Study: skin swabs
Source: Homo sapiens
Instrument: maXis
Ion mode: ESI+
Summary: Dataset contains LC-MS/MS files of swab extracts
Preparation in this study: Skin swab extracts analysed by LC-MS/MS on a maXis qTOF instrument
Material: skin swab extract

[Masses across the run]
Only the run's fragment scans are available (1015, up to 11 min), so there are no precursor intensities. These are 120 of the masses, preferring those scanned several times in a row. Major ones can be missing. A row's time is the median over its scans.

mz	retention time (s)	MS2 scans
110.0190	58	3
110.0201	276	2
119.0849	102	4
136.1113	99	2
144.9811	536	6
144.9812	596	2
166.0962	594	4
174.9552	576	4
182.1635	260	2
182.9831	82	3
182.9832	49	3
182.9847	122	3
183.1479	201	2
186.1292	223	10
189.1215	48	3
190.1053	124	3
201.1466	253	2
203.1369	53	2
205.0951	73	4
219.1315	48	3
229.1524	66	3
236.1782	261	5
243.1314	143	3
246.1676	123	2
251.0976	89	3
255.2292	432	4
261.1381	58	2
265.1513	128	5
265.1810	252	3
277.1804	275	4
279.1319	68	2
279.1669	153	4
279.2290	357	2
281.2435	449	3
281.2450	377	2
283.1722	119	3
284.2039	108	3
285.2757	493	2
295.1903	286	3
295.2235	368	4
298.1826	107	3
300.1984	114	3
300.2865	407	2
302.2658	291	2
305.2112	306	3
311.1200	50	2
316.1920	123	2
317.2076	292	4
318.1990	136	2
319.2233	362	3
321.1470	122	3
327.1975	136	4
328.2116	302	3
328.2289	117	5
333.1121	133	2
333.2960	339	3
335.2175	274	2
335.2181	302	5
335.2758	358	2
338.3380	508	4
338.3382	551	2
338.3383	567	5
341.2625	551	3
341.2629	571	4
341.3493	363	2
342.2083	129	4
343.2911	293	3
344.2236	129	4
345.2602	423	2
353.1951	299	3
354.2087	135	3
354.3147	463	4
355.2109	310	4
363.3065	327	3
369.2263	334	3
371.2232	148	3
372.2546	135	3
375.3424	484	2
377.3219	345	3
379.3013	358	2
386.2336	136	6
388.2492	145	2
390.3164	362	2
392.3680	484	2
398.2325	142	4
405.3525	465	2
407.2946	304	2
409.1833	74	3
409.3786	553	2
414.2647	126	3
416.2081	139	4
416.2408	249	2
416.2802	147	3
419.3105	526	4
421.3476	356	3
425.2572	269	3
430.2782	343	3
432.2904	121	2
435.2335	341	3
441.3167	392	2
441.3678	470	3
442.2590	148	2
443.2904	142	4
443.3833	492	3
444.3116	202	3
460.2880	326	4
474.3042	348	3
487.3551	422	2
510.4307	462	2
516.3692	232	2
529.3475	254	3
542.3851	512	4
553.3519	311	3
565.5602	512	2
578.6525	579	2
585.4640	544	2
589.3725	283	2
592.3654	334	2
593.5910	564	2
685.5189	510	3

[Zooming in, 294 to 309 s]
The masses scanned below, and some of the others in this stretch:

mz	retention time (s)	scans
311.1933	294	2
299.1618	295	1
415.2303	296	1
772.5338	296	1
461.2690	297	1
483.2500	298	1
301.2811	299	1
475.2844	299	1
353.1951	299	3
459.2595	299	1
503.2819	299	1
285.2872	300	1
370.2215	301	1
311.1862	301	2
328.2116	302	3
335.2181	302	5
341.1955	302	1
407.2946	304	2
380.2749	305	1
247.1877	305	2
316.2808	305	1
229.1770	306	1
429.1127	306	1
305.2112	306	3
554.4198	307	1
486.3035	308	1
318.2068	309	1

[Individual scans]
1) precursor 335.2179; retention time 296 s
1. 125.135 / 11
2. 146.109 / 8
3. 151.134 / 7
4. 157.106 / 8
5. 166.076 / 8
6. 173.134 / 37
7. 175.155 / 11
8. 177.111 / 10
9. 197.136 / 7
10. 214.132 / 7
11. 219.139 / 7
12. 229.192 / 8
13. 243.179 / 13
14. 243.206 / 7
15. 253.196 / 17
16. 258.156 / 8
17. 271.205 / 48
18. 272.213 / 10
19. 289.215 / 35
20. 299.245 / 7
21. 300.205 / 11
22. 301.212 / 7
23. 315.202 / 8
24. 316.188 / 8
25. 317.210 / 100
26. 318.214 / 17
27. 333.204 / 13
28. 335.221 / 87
Composition C20H31O4+; not identified further. A better scan would help confirm this.
Peak formulas, by exact mass: 173.134 C13H17+; 219.139 C14H19O2+; 253.196 C19H25+; 271.205 C19H27O+ (CH2O2 + H2O lost); 289.215 C19H29O2+ (CH2O2 lost); 317.210 C20H29O3+ (H2O lost); 335.221 C20H31O4+ (precursor)

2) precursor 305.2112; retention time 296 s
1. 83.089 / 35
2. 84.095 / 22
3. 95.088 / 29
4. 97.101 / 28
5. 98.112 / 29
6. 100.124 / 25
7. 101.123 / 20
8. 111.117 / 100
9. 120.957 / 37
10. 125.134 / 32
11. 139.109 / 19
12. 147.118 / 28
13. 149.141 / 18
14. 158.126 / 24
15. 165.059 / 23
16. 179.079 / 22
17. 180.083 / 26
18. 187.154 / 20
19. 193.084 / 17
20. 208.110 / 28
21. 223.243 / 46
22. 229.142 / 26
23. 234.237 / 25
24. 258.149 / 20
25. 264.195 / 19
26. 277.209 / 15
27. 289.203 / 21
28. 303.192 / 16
Best ion formula, uncertain: C19H29O3+. Some main peaks are unassigned, so the spectrum may be mixed.

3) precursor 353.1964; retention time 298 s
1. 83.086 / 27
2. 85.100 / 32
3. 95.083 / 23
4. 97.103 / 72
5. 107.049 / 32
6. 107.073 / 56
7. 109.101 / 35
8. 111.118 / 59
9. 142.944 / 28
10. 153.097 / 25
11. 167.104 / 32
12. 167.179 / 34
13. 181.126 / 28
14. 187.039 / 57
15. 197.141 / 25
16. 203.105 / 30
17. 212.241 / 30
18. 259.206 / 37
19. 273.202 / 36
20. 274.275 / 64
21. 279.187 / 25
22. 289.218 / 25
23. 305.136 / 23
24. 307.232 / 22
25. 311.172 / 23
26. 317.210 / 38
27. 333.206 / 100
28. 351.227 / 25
By mass alone: 167.179 C12H23+, 111.118 C8H15+, 97.103 C7H13+, 85.100 C6H13+, 83.086 C6H11+. No confident formula. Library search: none.

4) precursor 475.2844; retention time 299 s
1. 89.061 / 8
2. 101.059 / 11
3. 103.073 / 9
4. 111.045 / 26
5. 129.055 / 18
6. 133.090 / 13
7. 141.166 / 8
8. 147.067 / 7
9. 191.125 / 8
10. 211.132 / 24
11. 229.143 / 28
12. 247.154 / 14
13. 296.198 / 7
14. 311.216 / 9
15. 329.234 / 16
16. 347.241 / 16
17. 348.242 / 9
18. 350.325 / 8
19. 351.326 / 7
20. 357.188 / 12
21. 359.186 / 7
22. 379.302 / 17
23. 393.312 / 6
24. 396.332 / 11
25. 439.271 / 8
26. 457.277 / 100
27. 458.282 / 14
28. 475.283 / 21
Best ion formula, uncertain: C22H44NaO9+. Another ion of the same compound would help confirm this.
Peak formulas, by exact mass: 89.061 C4H9O2+; 101.059 C5H9O2+; 111.045 C6H7O2+; 129.055 C6H9O3+; 191.125 C9H19O4+; 247.154 C12H23O5+; 311.216 C16H32NaO4+; 329.234 C18H33O5+; 347.241 C18H35O6+; 357.188 C16H30NaO7+; 379.302 C20H43O6+ (C2HNaO3 lost); 457.277 C22H42NaO8+ (H2O lost); 475.283 C22H44NaO9+ (precursor)

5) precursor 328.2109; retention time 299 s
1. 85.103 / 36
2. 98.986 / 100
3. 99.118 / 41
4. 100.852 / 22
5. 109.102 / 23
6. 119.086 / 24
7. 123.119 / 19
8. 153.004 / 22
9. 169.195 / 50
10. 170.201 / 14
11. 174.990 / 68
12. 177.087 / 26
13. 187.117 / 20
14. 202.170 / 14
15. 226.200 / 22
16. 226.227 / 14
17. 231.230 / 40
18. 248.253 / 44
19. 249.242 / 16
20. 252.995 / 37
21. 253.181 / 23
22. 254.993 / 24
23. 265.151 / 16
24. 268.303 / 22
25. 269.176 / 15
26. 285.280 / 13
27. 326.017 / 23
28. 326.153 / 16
Neutral losses: C2H5NO2 to 253.181, SO3 to 248.253. By mass alone: 169.195 C12H25+, 109.102 C8H13+, 99.118 C7H15+, 85.103 C6H13+. No confident formula. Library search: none.

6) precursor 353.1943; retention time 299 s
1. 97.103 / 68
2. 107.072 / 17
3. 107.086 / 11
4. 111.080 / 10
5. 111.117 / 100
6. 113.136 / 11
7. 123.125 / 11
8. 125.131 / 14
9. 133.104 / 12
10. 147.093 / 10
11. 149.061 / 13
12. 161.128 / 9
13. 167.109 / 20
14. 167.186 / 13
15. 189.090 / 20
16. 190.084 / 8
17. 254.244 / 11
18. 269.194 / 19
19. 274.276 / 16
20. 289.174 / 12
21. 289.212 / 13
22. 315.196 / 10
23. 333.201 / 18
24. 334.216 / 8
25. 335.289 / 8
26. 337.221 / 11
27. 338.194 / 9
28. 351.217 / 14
By mass alone: 125.131 C9H17+, 111.117 C8H15+, 97.103 C7H13+. No confident formula. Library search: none.

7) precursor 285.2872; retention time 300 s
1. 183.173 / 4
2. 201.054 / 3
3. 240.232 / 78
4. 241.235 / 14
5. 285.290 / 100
Tentatively N-[3-(Dimethylamino)propyl]dodecanamide, CCCCCCCCCCCC(=O)NCCCN(C)C or a related isomer (C17H36N2O, [M+H]+). A better scan would help confirm this.
Peak formulas, by exact mass: 183.173 C12H23O+; 240.232 C15H30NO+ (C2H7N lost); 285.290 C17H37N2O+ (precursor)
Chance of each structure for C17H36N2O [M+H]+: 36% N-[3-(Dimethylamino)propyl]dodecanamide, CCCCCCCCCCCC(=O)NCCCN(C)C; 64% none of these

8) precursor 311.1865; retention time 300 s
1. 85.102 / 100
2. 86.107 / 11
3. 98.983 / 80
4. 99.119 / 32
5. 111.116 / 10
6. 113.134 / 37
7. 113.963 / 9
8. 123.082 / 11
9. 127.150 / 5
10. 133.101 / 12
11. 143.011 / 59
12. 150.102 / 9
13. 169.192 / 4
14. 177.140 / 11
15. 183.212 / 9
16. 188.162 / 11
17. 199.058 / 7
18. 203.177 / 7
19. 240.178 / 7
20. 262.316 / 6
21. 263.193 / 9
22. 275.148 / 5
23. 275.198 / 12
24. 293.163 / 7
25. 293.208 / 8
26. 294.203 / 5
Best ion formula, uncertain: C17H27O5+. The call may need more than this one scan.
Peak formulas, by exact mass: 85.102 C6H13+; 111.116 C8H15+; 113.134 C8H17+; 133.101 C10H13+; 199.058 C9H11O5+; 203.177 C15H23+

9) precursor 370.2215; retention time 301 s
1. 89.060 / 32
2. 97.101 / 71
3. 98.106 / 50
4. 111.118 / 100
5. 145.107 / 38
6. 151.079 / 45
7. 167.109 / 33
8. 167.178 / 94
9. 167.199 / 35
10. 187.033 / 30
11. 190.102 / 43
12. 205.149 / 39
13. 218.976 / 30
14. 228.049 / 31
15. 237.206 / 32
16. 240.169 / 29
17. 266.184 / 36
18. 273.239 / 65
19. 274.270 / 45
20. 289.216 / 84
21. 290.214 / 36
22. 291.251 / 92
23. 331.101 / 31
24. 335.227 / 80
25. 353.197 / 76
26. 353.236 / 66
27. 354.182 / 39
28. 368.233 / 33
Neutral losses: NH3 to 353.197. By mass alone: 167.178 C12H23+, 111.118 C8H15+, 97.101 C7H13+, 89.060 C4H9O2+. Possible markers: 89.060 (polyethylene glycol unit). No confident formula. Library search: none.

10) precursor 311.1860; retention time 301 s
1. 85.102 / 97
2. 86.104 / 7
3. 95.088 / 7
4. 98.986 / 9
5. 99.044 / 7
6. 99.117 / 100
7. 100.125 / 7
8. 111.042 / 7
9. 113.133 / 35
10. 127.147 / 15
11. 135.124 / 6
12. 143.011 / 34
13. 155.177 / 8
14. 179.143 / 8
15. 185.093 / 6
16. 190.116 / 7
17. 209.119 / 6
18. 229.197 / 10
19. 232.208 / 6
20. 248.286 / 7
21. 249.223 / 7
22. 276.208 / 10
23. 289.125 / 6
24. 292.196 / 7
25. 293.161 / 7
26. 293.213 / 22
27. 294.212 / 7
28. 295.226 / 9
Formula candidates: C17H27O5+ 0.73. If right, neutral C17H26O5, [M+H]+. Assuming C17H27O5+: peaks explained: 209.119 C12H17O3+, 179.143 C12H19O+, 155.177 C11H23+, 127.147 C9H19+, 113.133 C8H17+, 111.042 C6H7O2+, 99.117 C7H15+, 99.044 C5H7O2+, 85.102 C6H13+. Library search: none.

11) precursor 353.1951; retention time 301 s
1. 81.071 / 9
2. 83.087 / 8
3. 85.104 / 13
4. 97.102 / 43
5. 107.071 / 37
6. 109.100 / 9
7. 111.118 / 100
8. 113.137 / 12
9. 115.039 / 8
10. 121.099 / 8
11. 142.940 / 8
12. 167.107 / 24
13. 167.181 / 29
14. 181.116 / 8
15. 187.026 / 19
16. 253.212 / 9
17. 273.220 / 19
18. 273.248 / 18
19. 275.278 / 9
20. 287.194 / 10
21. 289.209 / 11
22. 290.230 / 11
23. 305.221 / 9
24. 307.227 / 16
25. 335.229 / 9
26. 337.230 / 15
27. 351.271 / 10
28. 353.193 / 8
Best ion formula, uncertain: C19H29O6+. The call may need more than this one scan.
Peak formulas, by exact mass: 81.071 C6H9+; 97.102 C7H13+; 107.071 C4H11O3+; 109.100 C8H13+; 111.118 C8H15+; 115.039 C5H7O3+; 167.107 C10H15O2+; 167.181 C12H23+; 353.193 C19H29O6+ (precursor)

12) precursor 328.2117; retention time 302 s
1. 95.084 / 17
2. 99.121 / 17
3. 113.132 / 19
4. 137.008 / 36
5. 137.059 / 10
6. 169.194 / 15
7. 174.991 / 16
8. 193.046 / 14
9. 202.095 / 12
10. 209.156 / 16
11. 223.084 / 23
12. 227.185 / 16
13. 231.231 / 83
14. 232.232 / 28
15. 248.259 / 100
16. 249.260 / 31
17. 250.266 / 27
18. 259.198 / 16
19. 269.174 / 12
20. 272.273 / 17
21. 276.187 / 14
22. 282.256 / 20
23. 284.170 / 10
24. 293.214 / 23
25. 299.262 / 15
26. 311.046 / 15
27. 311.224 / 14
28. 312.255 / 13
By mass alone: 169.194 C12H25+, 113.132 C8H17+. No confident formula. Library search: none.

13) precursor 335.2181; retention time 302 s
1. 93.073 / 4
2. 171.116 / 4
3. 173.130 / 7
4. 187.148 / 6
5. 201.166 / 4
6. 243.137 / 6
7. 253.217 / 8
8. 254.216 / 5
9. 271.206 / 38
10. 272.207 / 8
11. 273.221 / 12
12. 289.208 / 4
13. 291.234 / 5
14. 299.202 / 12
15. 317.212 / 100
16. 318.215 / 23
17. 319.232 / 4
Best ion formula, uncertain: C20H31O4+.
Peak formulas, by exact mass: 173.130 C13H17+; 187.148 C14H19+; 253.217 C16H29O2+ (C4H2O2 lost); 271.206 C19H27O+ (CH2O2 + H2O lost); 273.221 C19H29O+ (CH2O3 lost); 291.234 C19H31O2+ (CO2 lost); 299.202 C20H27O2+ (2 H2O lost); 317.212 C20H29O3+ (H2O lost)

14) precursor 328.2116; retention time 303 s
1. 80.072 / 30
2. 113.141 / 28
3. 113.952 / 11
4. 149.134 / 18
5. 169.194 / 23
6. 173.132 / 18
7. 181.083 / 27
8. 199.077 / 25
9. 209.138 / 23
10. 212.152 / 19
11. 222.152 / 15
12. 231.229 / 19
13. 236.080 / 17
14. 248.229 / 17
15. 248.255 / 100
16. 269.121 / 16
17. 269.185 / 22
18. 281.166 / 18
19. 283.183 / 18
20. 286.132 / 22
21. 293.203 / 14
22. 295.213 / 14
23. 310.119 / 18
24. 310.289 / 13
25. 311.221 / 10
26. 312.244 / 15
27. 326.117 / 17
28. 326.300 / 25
Neutral losses: SO3 to 248.255. By mass alone: 169.194 C12H25+, 149.134 C11H17+. No confident formula. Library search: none.

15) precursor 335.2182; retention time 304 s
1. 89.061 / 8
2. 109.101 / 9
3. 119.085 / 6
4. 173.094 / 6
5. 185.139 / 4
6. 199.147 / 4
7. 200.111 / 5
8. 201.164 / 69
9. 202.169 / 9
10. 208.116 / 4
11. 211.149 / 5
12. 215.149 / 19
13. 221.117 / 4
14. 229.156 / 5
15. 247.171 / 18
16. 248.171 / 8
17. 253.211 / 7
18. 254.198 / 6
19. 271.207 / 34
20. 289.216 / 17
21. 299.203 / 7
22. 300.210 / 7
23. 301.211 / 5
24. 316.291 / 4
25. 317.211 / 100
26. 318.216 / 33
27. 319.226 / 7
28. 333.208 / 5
C20H31O4+; most likely C20H30O4 as [M+H]+. No structure assigned.
Peak formulas, by exact mass: 109.101 C8H13+; 119.085 C9H11+; 173.094 C12H13O+; 199.147 C15H19+; 201.164 C15H21+; 221.117 C13H17O3+; 229.156 C16H21O+; 247.171 C16H23O2+ (C4H8O2 lost); 271.207 C19H27O+ (CH2O2 + H2O lost); 289.216 C19H29O2+ (CH2O2 lost); 299.203 C20H27O2+ (2 H2O lost); 317.211 C20H29O3+ (H2O lost)

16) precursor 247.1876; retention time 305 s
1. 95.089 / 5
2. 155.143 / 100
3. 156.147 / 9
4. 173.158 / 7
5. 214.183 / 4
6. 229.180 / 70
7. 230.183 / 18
Probably MG 10:0, C13H26O4, as [M+H]+. A better scan would help confirm this.
Peak formulas, by exact mass: 155.143 C10H19O+ (C3H8O3 lost); 229.180 C13H25O3+ (H2O lost)

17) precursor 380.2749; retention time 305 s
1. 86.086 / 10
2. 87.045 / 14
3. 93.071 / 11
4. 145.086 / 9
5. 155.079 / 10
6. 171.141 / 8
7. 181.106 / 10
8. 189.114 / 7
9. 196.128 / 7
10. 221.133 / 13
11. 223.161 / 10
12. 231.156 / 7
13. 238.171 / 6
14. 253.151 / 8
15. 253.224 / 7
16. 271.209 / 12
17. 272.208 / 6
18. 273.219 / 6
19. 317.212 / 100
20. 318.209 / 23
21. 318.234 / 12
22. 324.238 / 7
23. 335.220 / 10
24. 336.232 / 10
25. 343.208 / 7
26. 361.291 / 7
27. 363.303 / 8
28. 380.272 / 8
Best ion formula, uncertain: C22H38NO4+. A better scan would help confirm this.
Peak formulas, by exact mass: 87.045 C4H7O2+; 93.071 C7H9+; 145.086 C7H13O3+; 273.219 C19H29O+; 317.212 C20H29O3+; 318.209 C19H28NO3+; 335.220 C20H31O4+ (C2H7N lost)

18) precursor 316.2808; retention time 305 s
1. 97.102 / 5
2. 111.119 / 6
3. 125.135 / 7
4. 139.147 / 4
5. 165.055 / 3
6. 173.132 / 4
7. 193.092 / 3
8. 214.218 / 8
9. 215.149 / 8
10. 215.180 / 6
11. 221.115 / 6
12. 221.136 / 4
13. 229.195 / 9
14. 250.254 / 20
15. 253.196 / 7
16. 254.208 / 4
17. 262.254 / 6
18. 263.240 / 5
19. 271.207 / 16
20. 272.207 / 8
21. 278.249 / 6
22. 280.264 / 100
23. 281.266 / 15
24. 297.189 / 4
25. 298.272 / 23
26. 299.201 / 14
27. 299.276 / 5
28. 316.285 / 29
Best ion formula, uncertain: C18H38NO3+. A better scan would help confirm this.
Peak formulas, by exact mass: 97.102 C7H13+; 173.132 C13H17+; 214.218 C13H28NO+; 250.254 C17H32N+; 262.254 C18H32N+ (3 H2O lost); 280.264 C18H34NO+ (2 H2O lost); 298.272 C18H36NO2+ (H2O lost); 316.285 C18H38NO3+ (precursor)
Chance of each structure for C18H34O3 [M+NH4]+: 19% FA 18:1+1O, CCCCCCCCC1OC1CCCCCCCC(=O)O; 81% none of these

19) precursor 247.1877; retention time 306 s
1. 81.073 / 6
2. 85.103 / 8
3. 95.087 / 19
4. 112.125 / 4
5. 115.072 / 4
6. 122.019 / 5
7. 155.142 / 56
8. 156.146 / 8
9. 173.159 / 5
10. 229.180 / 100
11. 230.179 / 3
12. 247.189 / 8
Tentatively the lipid MG 10:0 (C13H26O4, [M+H]+).
Peak formulas, by exact mass: 85.103 C6H13+; 95.087 C7H11+; 155.142 C10H19O+ (C3H8O3 lost); 229.180 C13H25O3+ (H2O lost); 247.189 C13H27O4+ (precursor)

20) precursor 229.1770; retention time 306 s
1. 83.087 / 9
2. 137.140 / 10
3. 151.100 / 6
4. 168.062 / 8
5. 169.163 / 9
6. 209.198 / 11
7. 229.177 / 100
Best ion formula, uncertain: C13H25O3+. A better scan would help confirm this.

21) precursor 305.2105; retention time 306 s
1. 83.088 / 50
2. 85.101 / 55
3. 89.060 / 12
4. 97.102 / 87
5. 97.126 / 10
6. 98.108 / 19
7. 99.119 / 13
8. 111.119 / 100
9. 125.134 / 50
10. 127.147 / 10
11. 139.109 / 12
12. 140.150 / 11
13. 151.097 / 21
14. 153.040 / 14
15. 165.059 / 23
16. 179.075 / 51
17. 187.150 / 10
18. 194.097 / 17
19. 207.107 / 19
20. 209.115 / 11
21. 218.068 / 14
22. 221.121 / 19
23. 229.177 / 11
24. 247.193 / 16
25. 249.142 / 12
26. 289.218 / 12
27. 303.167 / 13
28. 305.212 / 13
Best ion formula, uncertain: C19H29O3+. Some main peaks are unassigned, so the spectrum may be mixed.

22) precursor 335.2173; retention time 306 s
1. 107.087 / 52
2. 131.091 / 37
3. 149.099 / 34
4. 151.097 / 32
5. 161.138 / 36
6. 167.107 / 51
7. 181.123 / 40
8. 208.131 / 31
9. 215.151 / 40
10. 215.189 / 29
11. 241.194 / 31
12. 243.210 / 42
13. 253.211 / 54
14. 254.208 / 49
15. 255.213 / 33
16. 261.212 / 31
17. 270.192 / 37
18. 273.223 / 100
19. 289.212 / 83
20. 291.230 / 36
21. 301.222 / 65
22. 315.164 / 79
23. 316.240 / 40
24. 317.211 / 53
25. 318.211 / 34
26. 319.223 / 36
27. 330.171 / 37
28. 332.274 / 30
Composition C20H31O4+; not identified further. A better scan would help confirm this. Some main peaks are unassigned, so the spectrum may be mixed.

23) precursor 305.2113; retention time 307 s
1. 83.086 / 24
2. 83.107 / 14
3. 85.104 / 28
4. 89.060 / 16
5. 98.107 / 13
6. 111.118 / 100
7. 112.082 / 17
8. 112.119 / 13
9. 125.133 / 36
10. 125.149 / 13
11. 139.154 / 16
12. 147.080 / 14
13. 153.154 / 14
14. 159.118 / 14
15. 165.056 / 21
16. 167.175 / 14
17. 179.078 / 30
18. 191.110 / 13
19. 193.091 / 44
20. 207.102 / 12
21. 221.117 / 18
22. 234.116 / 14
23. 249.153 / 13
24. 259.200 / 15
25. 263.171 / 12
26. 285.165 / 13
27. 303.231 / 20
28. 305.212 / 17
Best ion formula, uncertain: C19H29O3+. Some main peaks are unassigned, so the spectrum may be mixed.

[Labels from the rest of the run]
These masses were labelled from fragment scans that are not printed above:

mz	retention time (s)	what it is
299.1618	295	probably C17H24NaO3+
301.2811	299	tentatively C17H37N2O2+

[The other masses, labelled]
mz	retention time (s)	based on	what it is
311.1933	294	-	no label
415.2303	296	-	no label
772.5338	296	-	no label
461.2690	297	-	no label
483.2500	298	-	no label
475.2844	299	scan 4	tentatively C22H44NaO9+
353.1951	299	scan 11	tentatively C19H29O6+, in a PEG-type series, so probably a contaminant
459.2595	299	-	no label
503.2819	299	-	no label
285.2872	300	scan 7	tentatively N-[3-(Dimethylamino)propyl]dodecanamide or an isomer, C17H36N2O [M+H]+, usually a lab contaminant
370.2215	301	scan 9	no label
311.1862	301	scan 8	tentatively C17H27O5+
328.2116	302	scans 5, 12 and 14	no label
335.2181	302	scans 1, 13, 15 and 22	probably C20H30O4 [M+H]+
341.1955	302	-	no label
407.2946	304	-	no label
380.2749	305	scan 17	tentatively C22H38NO4+
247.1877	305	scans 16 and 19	likely MG 10:0, C13H26O4 [M+H]+
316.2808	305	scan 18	tentatively C18H38NO3+
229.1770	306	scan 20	tentatively C13H25O3+
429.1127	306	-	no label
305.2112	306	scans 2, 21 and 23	tentatively C19H29O3+ (the spectrum may be mixed)
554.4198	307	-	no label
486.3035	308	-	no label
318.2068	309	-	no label